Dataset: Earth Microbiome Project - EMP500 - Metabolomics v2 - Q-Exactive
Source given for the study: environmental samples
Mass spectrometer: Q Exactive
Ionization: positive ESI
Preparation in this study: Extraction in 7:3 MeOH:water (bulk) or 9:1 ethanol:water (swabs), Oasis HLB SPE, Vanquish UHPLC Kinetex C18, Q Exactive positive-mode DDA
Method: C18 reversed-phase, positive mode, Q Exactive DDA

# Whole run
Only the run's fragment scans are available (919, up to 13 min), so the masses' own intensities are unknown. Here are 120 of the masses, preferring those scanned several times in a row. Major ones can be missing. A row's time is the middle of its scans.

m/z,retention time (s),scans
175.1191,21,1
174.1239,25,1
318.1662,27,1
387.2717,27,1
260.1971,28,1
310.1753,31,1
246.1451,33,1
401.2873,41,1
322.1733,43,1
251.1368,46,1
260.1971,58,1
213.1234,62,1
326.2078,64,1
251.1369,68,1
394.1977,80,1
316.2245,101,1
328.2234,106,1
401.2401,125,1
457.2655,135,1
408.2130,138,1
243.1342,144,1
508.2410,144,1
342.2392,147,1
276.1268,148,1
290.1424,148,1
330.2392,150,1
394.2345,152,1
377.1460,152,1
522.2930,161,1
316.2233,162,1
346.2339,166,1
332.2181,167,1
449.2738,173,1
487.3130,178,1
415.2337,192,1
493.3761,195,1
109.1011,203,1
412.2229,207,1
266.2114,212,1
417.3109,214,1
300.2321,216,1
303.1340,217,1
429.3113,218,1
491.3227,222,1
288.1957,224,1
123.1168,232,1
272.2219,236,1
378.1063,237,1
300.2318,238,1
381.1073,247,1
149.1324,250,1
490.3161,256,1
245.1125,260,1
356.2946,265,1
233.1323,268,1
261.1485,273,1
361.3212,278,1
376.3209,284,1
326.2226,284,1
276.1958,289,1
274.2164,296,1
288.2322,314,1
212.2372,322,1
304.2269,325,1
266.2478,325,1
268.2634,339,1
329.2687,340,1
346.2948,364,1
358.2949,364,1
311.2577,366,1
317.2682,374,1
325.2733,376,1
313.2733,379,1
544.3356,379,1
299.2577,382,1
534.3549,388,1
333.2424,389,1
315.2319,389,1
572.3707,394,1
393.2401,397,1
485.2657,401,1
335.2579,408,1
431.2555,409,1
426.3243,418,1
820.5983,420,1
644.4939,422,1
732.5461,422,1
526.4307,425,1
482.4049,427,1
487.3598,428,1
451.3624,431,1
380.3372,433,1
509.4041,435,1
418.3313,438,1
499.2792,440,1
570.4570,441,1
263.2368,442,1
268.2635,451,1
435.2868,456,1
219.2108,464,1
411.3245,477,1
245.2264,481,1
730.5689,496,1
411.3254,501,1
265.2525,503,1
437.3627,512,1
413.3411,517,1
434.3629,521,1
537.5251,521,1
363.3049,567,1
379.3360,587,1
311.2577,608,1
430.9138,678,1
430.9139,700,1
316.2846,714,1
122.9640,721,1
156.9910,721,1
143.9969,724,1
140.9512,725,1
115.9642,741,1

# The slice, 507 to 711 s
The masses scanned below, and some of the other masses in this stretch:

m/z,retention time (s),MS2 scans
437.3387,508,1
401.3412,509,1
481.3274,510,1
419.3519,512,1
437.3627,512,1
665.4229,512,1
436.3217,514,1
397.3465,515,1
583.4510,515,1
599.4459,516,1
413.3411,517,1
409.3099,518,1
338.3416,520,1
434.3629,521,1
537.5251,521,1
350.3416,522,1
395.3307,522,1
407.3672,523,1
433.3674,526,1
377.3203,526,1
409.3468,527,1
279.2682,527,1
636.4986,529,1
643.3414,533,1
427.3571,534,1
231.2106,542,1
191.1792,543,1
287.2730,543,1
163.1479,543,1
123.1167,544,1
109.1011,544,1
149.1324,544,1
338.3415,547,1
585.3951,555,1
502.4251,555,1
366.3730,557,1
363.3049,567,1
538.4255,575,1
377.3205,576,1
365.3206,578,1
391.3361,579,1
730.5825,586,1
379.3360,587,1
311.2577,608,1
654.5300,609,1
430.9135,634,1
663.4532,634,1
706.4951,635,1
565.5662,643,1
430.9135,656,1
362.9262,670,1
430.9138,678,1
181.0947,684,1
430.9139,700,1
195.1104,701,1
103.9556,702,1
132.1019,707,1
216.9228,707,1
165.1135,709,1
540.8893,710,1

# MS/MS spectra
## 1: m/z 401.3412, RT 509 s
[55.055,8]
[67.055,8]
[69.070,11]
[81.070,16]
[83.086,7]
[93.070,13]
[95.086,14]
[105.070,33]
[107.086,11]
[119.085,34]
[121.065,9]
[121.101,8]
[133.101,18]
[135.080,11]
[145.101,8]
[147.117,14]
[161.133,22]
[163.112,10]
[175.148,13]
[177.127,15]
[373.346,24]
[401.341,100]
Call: Ion formula C27H45O2+; adduct and structure open. Confidence 0.98.
Peak assignments: 55.055: C4H7+ | 67.055: C5H7+ | 69.070: C5H9+ | 81.070: C6H9+ | 83.086: C6H11+ | 93.070: C7H9+ | 95.086: C7H11+ | 105.070: C8H9+ | 107.086: C8H11+ | 119.085: C9H11+ | 121.065: C8H9O+ | 121.101: C9H13+ | 133.101: C10H13+ | 135.080: C9H11O+ | 145.101: C11H13+ | 147.117: C11H15+ | 161.133: C12H17+ | 163.112: C11H15O+ | 175.148: C13H19+ | 177.127: C12H17O+ | 373.346: C26H45O+ (loss of CO) | 401.341: C27H45O2+ precursor

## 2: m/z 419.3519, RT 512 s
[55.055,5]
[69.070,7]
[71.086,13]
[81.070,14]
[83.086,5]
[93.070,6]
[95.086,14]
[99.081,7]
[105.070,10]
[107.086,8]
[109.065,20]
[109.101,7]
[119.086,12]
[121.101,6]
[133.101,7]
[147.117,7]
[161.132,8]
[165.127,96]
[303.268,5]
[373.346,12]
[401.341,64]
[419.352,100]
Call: Ion formula C27H47O3+; adduct and structure open. Confidence 0.99.
Peak assignments: 55.055: C4H7+ | 69.070: C5H9+ | 71.086: C5H11+ | 81.070: C6H9+ | 83.086: C6H11+ | 93.070: C7H9+ | 95.086: C7H11+ | 99.081: C6H11O+ | 105.070: C8H9+ | 107.086: C8H11+ | 109.065: C7H9O+ | 109.101: C8H13+ | 119.086: C9H11+ | 121.101: C9H13+ | 133.101: C10H13+ | 147.117: C11H15+ | 161.132: C12H17+ | 165.127: C11H17O+ | 303.268: C21H35O+ (loss of C6H12O2) | 373.346: C26H45O+ (loss of CH2O2) | 401.341: C27H45O2+ (loss of H2O) | 419.352: C27H47O3+ precursor

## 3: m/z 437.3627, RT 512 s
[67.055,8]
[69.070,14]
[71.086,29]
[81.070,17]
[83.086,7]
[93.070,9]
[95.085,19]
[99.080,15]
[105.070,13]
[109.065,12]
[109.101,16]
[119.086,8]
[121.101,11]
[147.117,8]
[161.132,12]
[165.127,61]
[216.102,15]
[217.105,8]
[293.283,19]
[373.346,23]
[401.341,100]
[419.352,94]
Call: Ion formula C27H49O4+; adduct and structure open. Confidence 0.99.
Peak assignments: 67.055: C5H7+ | 69.070: C5H9+ | 71.086: C5H11+ | 81.070: C6H9+ | 83.086: C6H11+ | 93.070: C7H9+ | 95.085: C7H11+ | 99.080: C6H11O+ | 105.070: C8H9+ | 109.065: C7H9O+ | 109.101: C8H13+ | 119.086: C9H11+ | 121.101: C9H13+ | 147.117: C11H15+ | 161.132: C12H17+ | 165.127: C11H17O+ | 293.283: C20H37O+ (loss of C7H12O3) | 373.346: C26H45O+ (loss of CH2O2 + H2O) | 401.341: C27H45O2+ (loss of 2 H2O) | 419.352: C27H47O3+ (loss of H2O)

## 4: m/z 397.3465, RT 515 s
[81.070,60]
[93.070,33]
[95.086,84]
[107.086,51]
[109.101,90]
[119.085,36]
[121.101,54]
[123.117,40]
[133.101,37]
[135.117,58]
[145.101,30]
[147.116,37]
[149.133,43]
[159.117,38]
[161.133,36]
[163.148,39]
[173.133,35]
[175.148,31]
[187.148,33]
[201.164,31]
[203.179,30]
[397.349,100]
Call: [M+H]+ of C28H44O. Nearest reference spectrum ergocalciferol, C=C1CCC(O)CC1=CC=C1CCCC2(C)C1CCC2C(C)C=CC(C)C(C)C; the fit is partial, so an isomer is as likely. The isomer Ergosterol (CC(C)C(C)C=CC(C)C1CCC2C3=CC=C4CC(O)CCC4(C)C3CCC21C) fits about as well. Class: Lipids and lipid-like molecules > Steroids and steroid derivatives.
Peak assignments: 81.070: C6H9+ | 93.070: C7H9+ | 95.086: C7H11+ | 107.086: C8H11+ | 109.101: C8H13+ | 119.085: C9H11+ | 121.101: C9H13+ | 123.117: C9H15+ | 133.101: C10H13+ | 135.117: C10H15+ | 145.101: C11H13+ | 147.116: C11H15+ | 149.133: C11H17+ | 159.117: C12H15+ | 161.133: C12H17+ | 173.133: C13H17+ | 175.148: C13H19+ | 187.148: C14H19+ | 201.164: C15H21+ (loss of C13H24O) | 397.349: C28H45O+ precursor

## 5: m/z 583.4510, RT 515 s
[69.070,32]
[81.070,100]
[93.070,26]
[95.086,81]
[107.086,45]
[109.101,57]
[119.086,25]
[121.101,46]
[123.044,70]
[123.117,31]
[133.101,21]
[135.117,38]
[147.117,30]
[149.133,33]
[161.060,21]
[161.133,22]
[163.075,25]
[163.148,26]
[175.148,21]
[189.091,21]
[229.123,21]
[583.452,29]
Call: Formula candidates: C41H59O2+, score 0.89. If C41H59O2+: fragment formulas: 229.123 C15H17O2+, 189.091 C12H13O2+, 175.148 C13H19+, 163.148 C12H19+, 163.075 C10H11O2+, 161.133 C12H17+, 161.060 C10H9O2+, 149.133 C11H17+, 147.117 C11H15+, 135.117 C10H15+, 133.101 C10H13+, 123.117 C9H15+, 123.044 C7H7O2+, 121.101 C9H13+, 119.086 C9H11+, 109.101 C8H13+, 107.086 C8H11+, 95.086 C7H11+, 93.070 C7H9+, 81.070 C6H9+, 69.070 C5H9+.

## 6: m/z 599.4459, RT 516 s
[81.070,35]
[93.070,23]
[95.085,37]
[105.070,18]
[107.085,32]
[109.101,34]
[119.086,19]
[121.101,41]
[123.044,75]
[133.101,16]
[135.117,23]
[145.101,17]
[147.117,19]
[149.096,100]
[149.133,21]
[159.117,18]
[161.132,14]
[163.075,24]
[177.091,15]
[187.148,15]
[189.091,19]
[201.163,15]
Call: Formula candidates: C41H59O3+, score 0.78. If right, neutral C41H58O3, [M+H]+. If C41H59O3+: assigned product ions: 201.163 C15H21+, 189.091 C12H13O2+, 187.148 C14H19+, 177.091 C11H13O2+, 163.075 C10H11O2+, 161.132 C12H17+, 159.117 C12H15+, 149.133 C11H17+, 149.096 C10H13O+, 147.117 C11H15+, 145.101 C11H13+, 135.117 C10H15+, 133.101 C10H13+, 123.044 C7H7O2+, 121.101 C9H13+, 119.086 C9H11+, 109.101 C8H13+, 107.085 C8H11+, 105.070 C8H9+, 95.085 C7H11+, 93.070 C7H9+, 81.070 C6H9+.

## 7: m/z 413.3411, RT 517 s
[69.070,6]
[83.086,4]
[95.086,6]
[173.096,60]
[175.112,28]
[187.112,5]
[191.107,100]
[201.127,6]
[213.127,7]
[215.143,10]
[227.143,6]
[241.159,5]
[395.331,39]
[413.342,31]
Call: Likely formula C28H44O2 ([M+H]+, ion C28H45O2+). Confidence 0.96. Likely class: Steroids and steroid derivatives.
Peak assignments: 69.070: C5H9+ | 83.086: C6H11+ | 95.086: C7H11+ | 173.096: C12H13O+ | 175.112: C12H15O+ | 187.112: C13H15O+ | 191.107: C12H15O2+ | 201.127: C14H17O+ | 213.127: C15H17O+ | 215.143: C15H19O+ (loss of C13H26O) | 227.143: C16H19O+ (loss of C12H26O) | 241.159: C17H21O+ (loss of C11H24O) | 395.331: C28H43O+ (loss of H2O) | 413.342: C28H45O2+ precursor
Ranked candidates for C28H44O2 [M+H]+: 20% CC(C)C(C)CCC(C)C1CCC2C3=C(CCC21C)C1(C)CCC(O)CC1=CC3=O (in silico) | 80% not listed

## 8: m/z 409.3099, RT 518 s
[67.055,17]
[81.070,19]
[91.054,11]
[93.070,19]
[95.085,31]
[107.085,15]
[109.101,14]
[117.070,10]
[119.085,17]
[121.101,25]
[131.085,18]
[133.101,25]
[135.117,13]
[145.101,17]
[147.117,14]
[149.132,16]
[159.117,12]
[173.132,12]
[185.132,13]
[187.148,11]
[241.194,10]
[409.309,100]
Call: Level 3: related to the [M+H-H2O]+ ion of enoxolone, CC1(C(=O)O)CCC2(C)CCC3(C)C(=CC(=O)C4C5(C)CCC(O)C(C)(C)C5CCC43C)C2C1, with -C2H4O (-44.0262 Da). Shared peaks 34, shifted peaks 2. That gives C28H41O2+. The scaffold is a hypothesis.
Peak assignments: 67.055: C5H7+ | 81.070: C6H9+ | 91.054: C7H7+ | 93.070: C7H9+ | 95.085: C7H11+ | 107.085: C8H11+ | 109.101: C8H13+ | 117.070: C9H9+ | 119.085: C9H11+ | 121.101: C9H13+ | 131.085: C10H11+ | 133.101: C10H13+ | 135.117: C10H15+ | 145.101: C11H13+ | 147.117: C11H15+ | 149.132: C11H17+ | 159.117: C12H15+ | 173.132: C13H17+ | 185.132: C14H17+ | 187.148: C14H19+ | 241.194: C18H25+ (loss of C10H16O2) | 409.309: C28H41O2+ precursor

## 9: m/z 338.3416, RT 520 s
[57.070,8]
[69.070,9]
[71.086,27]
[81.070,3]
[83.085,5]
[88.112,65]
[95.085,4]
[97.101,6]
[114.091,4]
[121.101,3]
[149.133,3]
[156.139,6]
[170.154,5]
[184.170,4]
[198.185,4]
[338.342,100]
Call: Likely formula C22H43NO ([M+H]+, ion C22H44NO+). Confidence 0.96. Likely class: Fatty Acyls.
Peak assignments: 57.070: C4H9+ | 69.070: C5H9+ | 71.086: C5H11+ | 81.070: C6H9+ | 83.085: C6H11+ | 88.112: C5H14N+ | 95.085: C7H11+ | 97.101: C7H13+ | 114.091: C6H12NO+ | 121.101: C9H13+ | 149.133: C11H17+ | 156.139: C9H18NO+ (loss of C13H26) | 170.154: C10H20NO+ (loss of C12H24) | 184.170: C11H22NO+ (loss of C11H22) | 198.185: C12H24NO+ (loss of C10H20) | 338.342: C22H44NO+ precursor
Ranked candidates for C22H43NO [M+H]+: 17% CCCCC=CCCCCCCCCCCC(=O)NCCCCC (in silico) | 83% not listed

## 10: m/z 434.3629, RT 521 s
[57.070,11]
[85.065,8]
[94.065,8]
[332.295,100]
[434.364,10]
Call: Ion formula probably C27H48NO3+. Confidence 0.85.
Peak assignments: 57.070: C4H9+ | 85.065: C5H9O+ | 94.065: C6H8N+ | 332.295: C22H38NO+ (loss of C5H10O2) | 434.364: C27H48NO3+ precursor

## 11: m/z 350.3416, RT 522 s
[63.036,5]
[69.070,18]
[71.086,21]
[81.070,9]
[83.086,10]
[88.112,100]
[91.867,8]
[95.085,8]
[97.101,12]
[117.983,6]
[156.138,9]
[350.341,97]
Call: Level 3: C23H43NO | [M+H]+ | *NCCCCC with * = one 18:2 acyl chain or isomer. Double-bond position and branching are not determined.
Peak assignments: 69.070: C5H9+ | 71.086: C5H11+ | 81.070: C6H9+ | 83.086: C6H11+ | 88.112: C5H14N+ | 95.085: C7H11+ | 97.101: C7H13+ | 156.138: C9H18NO+ (loss of C14H26) | 350.341: C23H44NO+ precursor

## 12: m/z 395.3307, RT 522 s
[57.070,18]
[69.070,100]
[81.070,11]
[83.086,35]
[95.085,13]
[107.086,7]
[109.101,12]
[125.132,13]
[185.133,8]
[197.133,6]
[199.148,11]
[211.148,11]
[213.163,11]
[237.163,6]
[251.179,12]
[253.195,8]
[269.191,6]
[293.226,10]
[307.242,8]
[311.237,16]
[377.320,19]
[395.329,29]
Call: Elutes with scan 7, and together they fit one molecule, C28H44O2, as [M+H]+ there and [M+H-H2O]+ here. That would make the ion C28H43O+.
Peak assignments: 57.070: C4H9+ | 69.070: C5H9+ | 81.070: C6H9+ | 83.086: C6H11+ | 95.085: C7H11+ | 107.086: C8H11+ | 109.101: C8H13+ | 125.132: C9H17+ | 185.133: C14H17+ | 197.133: C15H17+ (loss of C13H26O) | 199.148: C15H19+ (loss of C13H24O) | 211.148: C16H19+ (loss of C12H24O) | 213.163: C16H21+ (loss of C12H22O) | 237.163: C18H21+ (loss of C10H22O) | 251.179: C19H23+ (loss of C9H20O) | 253.195: C19H25+ (loss of C9H18O) | 269.191: C19H25O+ (loss of C9H18) | 293.226: C22H29+ (loss of C6H14O) | 307.242: C23H31+ (loss of C5H12O) | 311.237: C22H31O+ (loss of C6H12) | 377.320: C28H41+ (loss of H2O) | 395.329: C28H43O+ precursor
Ranked candidates: 18% CC(C)C(C)C=CC(C)C1CC=C2C3=C(CCC21C)C1(C)CCC(O)CC1=CC3 as [M+H]+ | 14% Cerevisterol, CC(C)C(C)C=CC(C)C1CCC2C3=CC(O)C4(O)CC(O)CCC4(C)C3CCC21C as [M+H-2H2O]+ | 68% not listed

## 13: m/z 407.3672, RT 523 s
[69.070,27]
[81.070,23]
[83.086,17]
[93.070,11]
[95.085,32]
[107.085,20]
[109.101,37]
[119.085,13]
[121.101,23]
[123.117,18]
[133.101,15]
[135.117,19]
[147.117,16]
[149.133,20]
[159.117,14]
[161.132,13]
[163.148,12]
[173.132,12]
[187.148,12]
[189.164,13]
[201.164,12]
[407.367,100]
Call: Ion formula C30H47+; adduct and structure open. Confidence 0.97.
Peak assignments: 69.070: C5H9+ | 81.070: C6H9+ | 83.086: C6H11+ | 93.070: C7H9+ | 95.085: C7H11+ | 107.085: C8H11+ | 109.101: C8H13+ | 119.085: C9H11+ | 121.101: C9H13+ | 123.117: C9H15+ | 133.101: C10H13+ | 135.117: C10H15+ | 147.117: C11H15+ | 149.133: C11H17+ | 159.117: C12H15+ | 161.132: C12H17+ | 163.148: C12H19+ | 173.132: C13H17+ | 187.148: C14H19+ | 189.164: C14H21+ | 201.164: C15H21+ | 407.367: C30H47+ precursor

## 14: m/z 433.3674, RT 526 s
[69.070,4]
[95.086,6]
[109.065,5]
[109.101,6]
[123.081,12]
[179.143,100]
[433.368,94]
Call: Ion formula C28H49O3+; adduct and structure open. Another ion of the same compound would help confirm this. Confidence 0.94.
Peak assignments: 69.070: C5H9+ | 95.086: C7H11+ | 109.065: C7H9O+ | 109.101: C8H13+ | 123.081: C8H11O+ | 179.143: C12H19O+ | 433.368: C28H49O3+ precursor

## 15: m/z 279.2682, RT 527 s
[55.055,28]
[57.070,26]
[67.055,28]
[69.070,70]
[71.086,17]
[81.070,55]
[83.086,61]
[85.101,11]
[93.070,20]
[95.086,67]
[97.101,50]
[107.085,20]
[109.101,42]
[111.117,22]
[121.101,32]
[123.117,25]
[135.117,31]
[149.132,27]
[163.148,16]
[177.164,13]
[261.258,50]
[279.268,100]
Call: Ion formula C19H35O+; adduct and structure open. Confidence 1.00.
Peak assignments: 55.055: C4H7+ | 57.070: C4H9+ | 67.055: C5H7+ | 69.070: C5H9+ | 71.086: C5H11+ | 81.070: C6H9+ (loss of C13H26O) | 83.086: C6H11+ (loss of C13H24O) | 85.101: C6H13+ (loss of C13H22O) | 93.070: C7H9+ (loss of C12H26O) | 95.086: C7H11+ (loss of C12H24O) | 97.101: C7H13+ (loss of C12H22O) | 107.085: C8H11+ (loss of C11H24O) | 109.101: C8H13+ (loss of C11H22O) | 111.117: C8H15+ (loss of C11H20O) | 121.101: C9H13+ (loss of C10H22O) | 123.117: C9H15+ (loss of C10H20O) | 135.117: C10H15+ (loss of C9H20O) | 149.132: C11H17+ (loss of C8H18O) | 163.148: C12H19+ (loss of C7H16O) | 177.164: C13H21+ (loss of C6H14O) | 261.258: C19H33+ (loss of H2O) | 279.268: C19H35O+ precursor

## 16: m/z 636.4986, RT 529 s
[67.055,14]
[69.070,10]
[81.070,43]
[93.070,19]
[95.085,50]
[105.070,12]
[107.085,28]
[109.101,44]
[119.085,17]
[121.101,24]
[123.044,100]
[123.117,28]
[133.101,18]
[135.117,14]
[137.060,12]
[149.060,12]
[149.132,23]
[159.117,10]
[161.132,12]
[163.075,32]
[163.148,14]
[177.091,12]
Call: Ion formula probably C41H66NO4+. Confidence 0.87.
Peak assignments: 67.055: C5H7+ | 69.070: C5H9+ | 81.070: C6H9+ | 93.070: C7H9+ | 95.085: C7H11+ | 105.070: C8H9+ | 107.085: C8H11+ | 109.101: C8H13+ | 119.085: C9H11+ | 121.101: C9H13+ | 123.044: C7H7O2+ | 123.117: C9H15+ | 133.101: C10H13+ | 135.117: C10H15+ | 137.060: C8H9O2+ | 149.060: C9H9O2+ | 149.132: C11H17+ | 159.117: C12H15+ | 161.132: C12H17+ | 163.075: C10H11O2+ | 163.148: C12H19+ | 177.091: C11H13O2+

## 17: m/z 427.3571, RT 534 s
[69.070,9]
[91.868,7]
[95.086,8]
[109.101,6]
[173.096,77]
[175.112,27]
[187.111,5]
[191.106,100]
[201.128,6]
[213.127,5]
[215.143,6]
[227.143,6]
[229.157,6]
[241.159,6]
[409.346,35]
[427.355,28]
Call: Likely formula C29H46O2 ([M+H]+, ion C29H47O2+). Confidence 0.94. Likely class: Steroids and steroid derivatives.
Peak assignments: 69.070: C5H9+ | 95.086: C7H11+ | 109.101: C8H13+ | 173.096: C12H13O+ | 175.112: C12H15O+ | 187.111: C13H15O+ | 191.106: C12H15O2+ | 201.128: C14H17O+ | 213.127: C15H17O+ | 215.143: C15H19O+ | 227.143: C16H19O+ | 241.159: C17H21O+ (loss of C12H26O) | 409.346: C29H45O+ (loss of H2O) | 427.355: C29H47O2+ precursor
Ranked candidates for C29H46O2 [M+H]+: 31% CCC(CCC(C)C1CCC2C3=C(CCC21C)C1(C)CCC(O)CC1=CC3=O)C(C)C | 69% not listed

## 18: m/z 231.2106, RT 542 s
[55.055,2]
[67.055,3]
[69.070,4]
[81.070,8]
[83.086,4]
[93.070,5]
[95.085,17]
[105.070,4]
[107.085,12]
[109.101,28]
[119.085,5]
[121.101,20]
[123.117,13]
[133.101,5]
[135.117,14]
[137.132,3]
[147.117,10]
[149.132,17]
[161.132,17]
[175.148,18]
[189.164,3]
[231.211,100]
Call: Ion formula C17H27+; adduct and structure open. Confidence 1.00.
Peak assignments: 55.055: C4H7+ (loss of C13H20) | 67.055: C5H7+ (loss of C12H20) | 69.070: C5H9+ (loss of C12H18) | 81.070: C6H9+ (loss of C11H18) | 83.086: C6H11+ (loss of C11H16) | 93.070: C7H9+ (loss of C10H18) | 95.085: C7H11+ (loss of C10H16) | 105.070: C8H9+ (loss of C9H18) | 107.085: C8H11+ (loss of C9H16) | 109.101: C8H13+ (loss of C9H14) | 119.085: C9H11+ (loss of C8H16) | 121.101: C9H13+ (loss of C8H14) | 123.117: C9H15+ (loss of C8H12) | 133.101: C10H13+ (loss of C7H14) | 135.117: C10H15+ (loss of C7H12) | 137.132: C10H17+ (loss of C7H10) | 147.117: C11H15+ (loss of C6H12) | 149.132: C11H17+ (loss of C6H10) | 161.132: C12H17+ (loss of C5H10) | 175.148: C13H19+ (loss of C4H8) | 189.164: C14H21+ (loss of C3H6) | 231.211: C17H27+ precursor

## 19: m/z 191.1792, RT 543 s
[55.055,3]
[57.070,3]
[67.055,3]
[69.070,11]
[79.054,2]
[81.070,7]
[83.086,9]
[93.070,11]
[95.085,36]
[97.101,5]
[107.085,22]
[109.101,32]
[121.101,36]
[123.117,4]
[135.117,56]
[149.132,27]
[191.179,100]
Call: Ion formula C14H23+; adduct and structure open. Confidence 1.00.
Peak assignments: 55.055: C4H7+ (loss of C10H16) | 57.070: C4H9+ (loss of C10H14) | 67.055: C5H7+ (loss of C9H16) | 69.070: C5H9+ (loss of C9H14) | 79.054: C6H7+ (loss of C8H16) | 81.070: C6H9+ (loss of C8H14) | 83.086: C6H11+ (loss of C8H12) | 93.070: C7H9+ (loss of C7H14) | 95.085: C7H11+ (loss of C7H12) | 97.101: C7H13+ (loss of C7H10) | 107.085: C8H11+ (loss of C6H12) | 109.101: C8H13+ (loss of C6H10) | 121.101: C9H13+ (loss of C5H10) | 123.117: C9H15+ (loss of C5H8) | 135.117: C10H15+ (loss of C4H8) | 149.132: C11H17+ (loss of C3H6) | 191.179: C14H23+ precursor

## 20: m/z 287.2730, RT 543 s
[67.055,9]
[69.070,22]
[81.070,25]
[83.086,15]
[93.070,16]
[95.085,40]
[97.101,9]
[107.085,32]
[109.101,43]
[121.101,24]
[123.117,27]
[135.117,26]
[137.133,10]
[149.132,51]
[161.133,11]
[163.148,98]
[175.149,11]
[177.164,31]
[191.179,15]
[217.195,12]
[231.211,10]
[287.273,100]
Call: Ion formula C21H35+; adduct and structure open. Confidence 1.00.
Peak assignments: 67.055: C5H7+ | 69.070: C5H9+ | 81.070: C6H9+ | 83.086: C6H11+ | 93.070: C7H9+ (loss of C14H26) | 95.085: C7H11+ (loss of C14H24) | 97.101: C7H13+ (loss of C14H22) | 107.085: C8H11+ (loss of C13H24) | 109.101: C8H13+ (loss of C13H22) | 121.101: C9H13+ (loss of C12H22) | 123.117: C9H15+ (loss of C12H20) | 135.117: C10H15+ (loss of C11H20) | 137.133: C10H17+ (loss of C11H18) | 149.132: C11H17+ (loss of C10H18) | 161.133: C12H17+ (loss of C9H18) | 163.148: C12H19+ (loss of C9H16) | 175.149: C13H19+ (loss of C8H16) | 177.164: C13H21+ (loss of C8H14) | 191.179: C14H23+ (loss of C7H12) | 217.195: C16H25+ (loss of C5H10) | 231.211: C17H27+ (loss of C4H8) | 287.273: C21H35+ precursor

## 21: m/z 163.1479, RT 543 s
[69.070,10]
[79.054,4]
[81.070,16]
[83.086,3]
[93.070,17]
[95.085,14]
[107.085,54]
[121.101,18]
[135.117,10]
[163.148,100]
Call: Ion formula C12H19+; adduct and structure open. Confidence 1.00.
Peak assignments: 69.070: C5H9+ (loss of C7H10) | 79.054: C6H7+ (loss of C6H12) | 81.070: C6H9+ (loss of C6H10) | 83.086: C6H11+ (loss of C6H8) | 93.070: C7H9+ (loss of C5H10) | 95.085: C7H11+ (loss of C5H8) | 107.085: C8H11+ (loss of C4H8) | 121.101: C9H13+ (loss of C3H6) | 135.117: C10H15+ (loss of C2H4) | 163.148: C12H19+ precursor

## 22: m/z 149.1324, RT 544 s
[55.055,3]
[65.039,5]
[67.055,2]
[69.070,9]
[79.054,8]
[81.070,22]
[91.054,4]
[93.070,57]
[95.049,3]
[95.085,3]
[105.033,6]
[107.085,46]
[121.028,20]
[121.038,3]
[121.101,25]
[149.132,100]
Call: Ion formula C11H17+; adduct and structure open. Confidence 1.00.
Peak assignments: 55.055: C4H7+ (loss of C7H10) | 65.039: C5H5+ (loss of C6H12) | 67.055: C5H7+ (loss of C6H10) | 69.070: C5H9+ (loss of C6H8) | 79.054: C6H7+ (loss of C5H10) | 81.070: C6H9+ (loss of C5H8) | 91.054: C7H7+ (loss of C4H10) | 93.070: C7H9+ (loss of C4H8) | 95.085: C7H11+ (loss of C4H6) | 107.085: C8H11+ (loss of C3H6) | 121.101: C9H13+ (loss of C2H4) | 149.132: C11H17+ precursor

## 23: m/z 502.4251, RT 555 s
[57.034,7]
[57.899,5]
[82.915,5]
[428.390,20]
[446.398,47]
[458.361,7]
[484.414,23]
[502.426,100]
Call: Likely formula C32H55NO3 ([M+H]+, ion C32H56NO3+). Confidence 0.71.
Peak assignments: 57.034: C3H5O+ | 428.390: C29H50NO+ (loss of C3H6O2) | 446.398: C29H52NO2+ (loss of C3H4O) | 458.361: C29H48NO3+ (loss of C3H8) | 484.414: C32H54NO2+ (loss of H2O) | 502.426: C32H56NO3+ precursor
Ranked candidates for C32H55NO3 [M+H]+: 6% CCCCN(C)C(=O)CCCCCCCC1CC2CC(=O)CCC2(C)C2CCC3(C)C(O)CCC3C12 | 4% CCCCCCCCCN(CC1(O)CCC2(C)C(CCC3C4CCC(=O)C4(C)CCC32)C1)C(=O)CC | 3% CCC(=O)NCCCCCCCCCCC1CC2CC(=O)CCC2(C)C2CCC3(C)C(O)CCC3C12 (in silico) | 87% not listed

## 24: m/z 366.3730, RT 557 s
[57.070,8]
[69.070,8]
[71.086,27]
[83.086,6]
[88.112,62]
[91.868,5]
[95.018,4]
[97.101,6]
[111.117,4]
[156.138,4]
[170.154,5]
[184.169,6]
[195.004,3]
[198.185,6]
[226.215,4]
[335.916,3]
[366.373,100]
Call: Likely formula C24H47NO ([M+H]+, ion C24H48NO+). Confidence 0.91. Likely class: Fatty Acyls.
Peak assignments: 57.070: C4H9+ | 69.070: C5H9+ | 71.086: C5H11+ | 83.086: C6H11+ | 88.112: C5H14N+ | 97.101: C7H13+ | 111.117: C8H15+ | 156.138: C9H18NO+ | 170.154: C10H20NO+ (loss of C14H28) | 184.169: C11H22NO+ (loss of C13H26) | 198.185: C12H24NO+ (loss of C12H24) | 366.373: C24H48NO+ precursor
Ranked candidates for C24H47NO [M+H]+: 28% amylamine-C19:1, CCCCCCCCC=CCCCCCCCCC(=O)NCCCCC | 72% not listed

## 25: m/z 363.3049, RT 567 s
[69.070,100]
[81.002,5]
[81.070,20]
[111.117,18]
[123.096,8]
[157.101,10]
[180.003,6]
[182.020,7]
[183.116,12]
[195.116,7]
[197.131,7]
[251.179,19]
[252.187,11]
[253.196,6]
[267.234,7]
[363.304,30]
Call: Ion formula C27H39+; adduct and structure open. Confidence 0.99. Likely class: Steroids and steroid derivatives.
Peak assignments: 69.070: C5H9+ | 81.070: C6H9+ | 111.117: C8H15+ | 157.101: C12H13+ | 183.116: C14H15+ (loss of C13H24) | 195.116: C15H15+ (loss of C12H24) | 251.179: C19H23+ (loss of C8H16) | 252.187: C19H24+• | 363.304: C27H39+ precursor

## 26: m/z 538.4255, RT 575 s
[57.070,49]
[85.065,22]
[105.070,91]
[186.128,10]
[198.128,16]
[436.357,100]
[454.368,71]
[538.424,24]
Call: Likely formula C35H55NO3 ([M+H]+, ion C35H56NO3+). Confidence 0.92.
Peak assignments: 57.070: C4H9+ | 85.065: C5H9O+ | 105.070: C8H9+ | 186.128: C13H16N+ | 198.128: C14H16N+ | 436.357: C30H46NO+ (loss of C5H10O2) | 454.368: C30H48NO2+ (loss of C5H8O) | 538.424: C35H56NO3+ precursor

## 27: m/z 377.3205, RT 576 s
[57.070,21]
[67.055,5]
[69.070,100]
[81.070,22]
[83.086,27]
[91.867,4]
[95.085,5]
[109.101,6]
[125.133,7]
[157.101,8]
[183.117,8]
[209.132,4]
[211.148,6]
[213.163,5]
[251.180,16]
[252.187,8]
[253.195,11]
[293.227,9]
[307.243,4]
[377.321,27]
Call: Ion formula C28H41+; adduct and structure open. Confidence 1.00. Likely class: Steroids and steroid derivatives.
Peak assignments: 57.070: C4H9+ | 67.055: C5H7+ | 69.070: C5H9+ | 81.070: C6H9+ | 83.086: C6H11+ | 95.085: C7H11+ | 109.101: C8H13+ | 125.133: C9H17+ | 157.101: C12H13+ | 183.117: C14H15+ (loss of C14H26) | 209.132: C16H17+ (loss of C12H24) | 211.148: C16H19+ (loss of C12H22) | 213.163: C16H21+ (loss of C12H20) | 251.180: C19H23+ (loss of C9H18) | 253.195: C19H25+ (loss of C9H16) | 293.227: C22H29+ (loss of C6H12) | 307.243: C23H31+ (loss of C5H10) | 377.321: C28H41+ precursor

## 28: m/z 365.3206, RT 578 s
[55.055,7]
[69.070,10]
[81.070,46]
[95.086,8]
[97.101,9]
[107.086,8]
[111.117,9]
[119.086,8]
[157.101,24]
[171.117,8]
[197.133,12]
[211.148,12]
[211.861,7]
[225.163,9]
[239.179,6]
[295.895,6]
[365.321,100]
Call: Ion formula C27H41+; adduct and structure open. Confidence 0.92. Likely class: Steroids and steroid derivatives.
Peak assignments: 55.055: C4H7+ | 69.070: C5H9+ | 81.070: C6H9+ | 95.086: C7H11+ | 97.101: C7H13+ | 107.086: C8H11+ | 111.117: C8H15+ | 119.086: C9H11+ | 157.101: C12H13+ | 171.117: C13H15+ (loss of C14H26) | 197.133: C15H17+ (loss of C12H24) | 211.148: C16H19+ (loss of C11H22) | 225.163: C17H21+ (loss of C10H20) | 239.179: C18H23+ (loss of C9H18) | 365.321: C27H41+ precursor

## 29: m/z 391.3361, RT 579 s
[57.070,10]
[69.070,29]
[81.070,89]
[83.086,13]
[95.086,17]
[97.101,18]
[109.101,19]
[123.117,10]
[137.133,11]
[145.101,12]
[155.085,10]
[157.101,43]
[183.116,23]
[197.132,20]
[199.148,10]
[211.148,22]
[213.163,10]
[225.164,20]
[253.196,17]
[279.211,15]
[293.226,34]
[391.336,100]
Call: Ion formula C29H43+; adduct and structure open. Confidence 0.91. Likely class: Steroids and steroid derivatives.
Peak assignments: 57.070: C4H9+ | 69.070: C5H9+ | 81.070: C6H9+ | 83.086: C6H11+ | 95.086: C7H11+ | 97.101: C7H13+ | 109.101: C8H13+ | 123.117: C9H15+ | 137.133: C10H17+ | 145.101: C11H13+ | 155.085: C12H11+ | 157.101: C12H13+ | 183.116: C14H15+ | 197.132: C15H17+ (loss of C14H26) | 199.148: C15H19+ (loss of C14H24) | 211.148: C16H19+ (loss of C13H24) | 213.163: C16H21+ (loss of C13H22) | 225.164: C17H21+ (loss of C12H22) | 253.196: C19H25+ (loss of C10H18) | 279.211: C21H27+ (loss of C8H16) | 293.226: C22H29+ (loss of C7H14) | 391.336: C29H43+ precursor

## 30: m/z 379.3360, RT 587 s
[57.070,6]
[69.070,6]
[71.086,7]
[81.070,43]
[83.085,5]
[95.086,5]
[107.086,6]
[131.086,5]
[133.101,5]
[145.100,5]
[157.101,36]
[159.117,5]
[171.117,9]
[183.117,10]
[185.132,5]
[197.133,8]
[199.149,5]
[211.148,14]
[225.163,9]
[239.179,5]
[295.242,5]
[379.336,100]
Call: Ion formula C28H43+; adduct and structure open. Confidence 0.92. Likely class: Steroids and steroid derivatives.
Peak assignments: 57.070: C4H9+ | 69.070: C5H9+ | 71.086: C5H11+ | 81.070: C6H9+ | 83.085: C6H11+ | 95.086: C7H11+ | 107.086: C8H11+ | 131.086: C10H11+ | 133.101: C10H13+ | 157.101: C12H13+ | 159.117: C12H15+ | 171.117: C13H15+ | 183.117: C14H15+ (loss of C14H28) | 185.132: C14H17+ (loss of C14H26) | 197.133: C15H17+ (loss of C13H26) | 211.148: C16H19+ (loss of C12H24) | 225.163: C17H21+ (loss of C11H22) | 239.179: C18H23+ (loss of C10H20) | 295.242: C22H31+ (loss of C6H12) | 379.336: C28H43+ precursor

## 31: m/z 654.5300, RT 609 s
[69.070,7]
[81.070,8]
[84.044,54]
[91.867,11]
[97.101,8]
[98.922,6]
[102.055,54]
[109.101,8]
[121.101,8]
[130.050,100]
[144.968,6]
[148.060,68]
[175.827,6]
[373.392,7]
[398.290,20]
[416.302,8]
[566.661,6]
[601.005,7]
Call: Likely formula C38H71NO7 ([M+H]+, ion C38H72NO7+). Confidence 0.95. Likely class: Carboxylic acids and derivatives.
Peak assignments: 69.070: C5H9+ | 81.070: C6H9+ | 84.044: C4H6NO+ | 97.101: C7H13+ | 102.055: C4H8NO2+ | 109.101: C8H13+ | 121.101: C9H13+ | 130.050: C5H8NO3+ | 148.060: C5H10NO4+ | 398.290: C22H40NO5+ | 416.302: C22H42NO6+
Ranked candidates for C38H71NO7 [M+H]+: 13% CCCCCCCCCCCCCCCC(=O)OCCCCCCCCCCCCCCCCC(=O)NC(CCC(=O)O)C(=O)O (in silico) | 5% CCCCCCCCCCCCCCOC(=O)CCC(NC(=O)CCCC(=O)O)C(=O)OCCCCCCCCCCCCCC | 4% CCCCCCCCCCCCCCCC(=O)OC(CCCCCCCCCCCCCC)CC(=O)NC(CCC(=O)O)C(=O)O (in silico) | 78% not listed

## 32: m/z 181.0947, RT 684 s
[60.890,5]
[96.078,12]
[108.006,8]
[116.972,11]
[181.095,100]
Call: Likely formula C7H14N2O2 ([M+Na]+, ion C7H14N2NaO2+). Confidence 0.95.
Peak assignments: 96.078: C4H11NNa+ (loss of C3H3NO2) | 108.006: C3H3NNaO2+ (loss of C4H11N) | 181.095: C7H14N2NaO2+ precursor
Ranked candidates for C7H14N2O2 [M+Na]+: 25% N-(diethylcarbamoyl)acetamide, CCN(CC)C(=O)NC(C)=O | 75% not listed

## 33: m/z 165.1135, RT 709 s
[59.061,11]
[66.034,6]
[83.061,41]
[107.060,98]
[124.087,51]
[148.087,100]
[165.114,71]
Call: Ion formula C8H13N4+; adduct and structure open. Confidence 1.00.
Peak assignments: 59.061: C2H7N2+ (loss of C6H6N2) | 66.034: C4H4N+ (loss of C4H9N3) | 83.061: C4H7N2+ (loss of C4H6N2) | 107.060: C6H7N2+ (loss of C2H6N2) | 124.087: C6H10N3+ (loss of C2H3N) | 148.087: C8H10N3+ (loss of NH3) | 165.114: C8H13N4+ precursor

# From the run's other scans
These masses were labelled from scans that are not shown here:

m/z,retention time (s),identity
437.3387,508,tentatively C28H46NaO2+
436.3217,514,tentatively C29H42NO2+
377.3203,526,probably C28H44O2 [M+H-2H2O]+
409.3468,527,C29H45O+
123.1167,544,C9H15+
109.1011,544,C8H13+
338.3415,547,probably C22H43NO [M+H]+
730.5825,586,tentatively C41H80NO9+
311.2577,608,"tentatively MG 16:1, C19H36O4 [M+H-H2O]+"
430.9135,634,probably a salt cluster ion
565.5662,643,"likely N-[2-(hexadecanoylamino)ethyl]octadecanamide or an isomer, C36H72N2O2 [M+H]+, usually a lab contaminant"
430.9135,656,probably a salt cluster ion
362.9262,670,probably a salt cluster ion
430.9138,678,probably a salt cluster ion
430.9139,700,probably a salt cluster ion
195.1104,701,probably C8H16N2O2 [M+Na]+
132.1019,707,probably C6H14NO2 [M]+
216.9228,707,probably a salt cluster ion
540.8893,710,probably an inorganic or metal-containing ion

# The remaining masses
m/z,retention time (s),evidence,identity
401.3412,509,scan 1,C27H45O2+
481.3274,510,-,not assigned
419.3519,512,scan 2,C27H47O3+
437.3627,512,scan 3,C27H49O4+
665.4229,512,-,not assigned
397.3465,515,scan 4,"tentatively ergocalciferol or an isomer, C28H44O [M+H]+"
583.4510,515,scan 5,not assigned
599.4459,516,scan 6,not assigned
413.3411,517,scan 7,probably C28H44O2 [M+H]+
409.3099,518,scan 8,C28H41O2+
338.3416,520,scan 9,probably C22H43NO [M+H]+
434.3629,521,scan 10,tentatively C27H48NO3+
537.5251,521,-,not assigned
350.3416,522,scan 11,probably C23H43NO [M+H]+
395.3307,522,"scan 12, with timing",probably [M+H-H2O]+ of the molecule that gives 413.3411 (C28H44O2)
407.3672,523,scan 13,C30H47+
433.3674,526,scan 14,probably C28H49O3+
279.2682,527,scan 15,C19H35O+
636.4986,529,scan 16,tentatively C41H66NO4+
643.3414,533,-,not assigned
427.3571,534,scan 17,probably C29H46O2 [M+H]+
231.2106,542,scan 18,C17H27+
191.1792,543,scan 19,C14H23+
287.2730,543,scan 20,C21H35+
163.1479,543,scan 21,C12H19+
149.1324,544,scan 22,C11H17+
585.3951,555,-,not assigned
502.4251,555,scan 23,probably C32H55NO3 [M+H]+
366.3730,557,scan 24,probably C24H47NO [M+H]+
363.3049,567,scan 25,C27H39+
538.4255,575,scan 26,probably C35H55NO3 [M+H]+
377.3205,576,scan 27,C28H41+
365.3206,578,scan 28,C27H41+
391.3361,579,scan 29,C29H43+
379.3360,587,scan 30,C28H43+
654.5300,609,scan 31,probably C38H71NO7 [M+H]+
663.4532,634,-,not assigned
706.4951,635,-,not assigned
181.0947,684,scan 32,probably C7H14N2O2 [M+Na]+
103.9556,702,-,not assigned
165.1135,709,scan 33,C8H13N4+

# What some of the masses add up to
- At 517 s, 2 masses probably come from one molecule, C28H44O2: 413.3411 [M+H]+ and 395.3307 [M+H-H2O]+.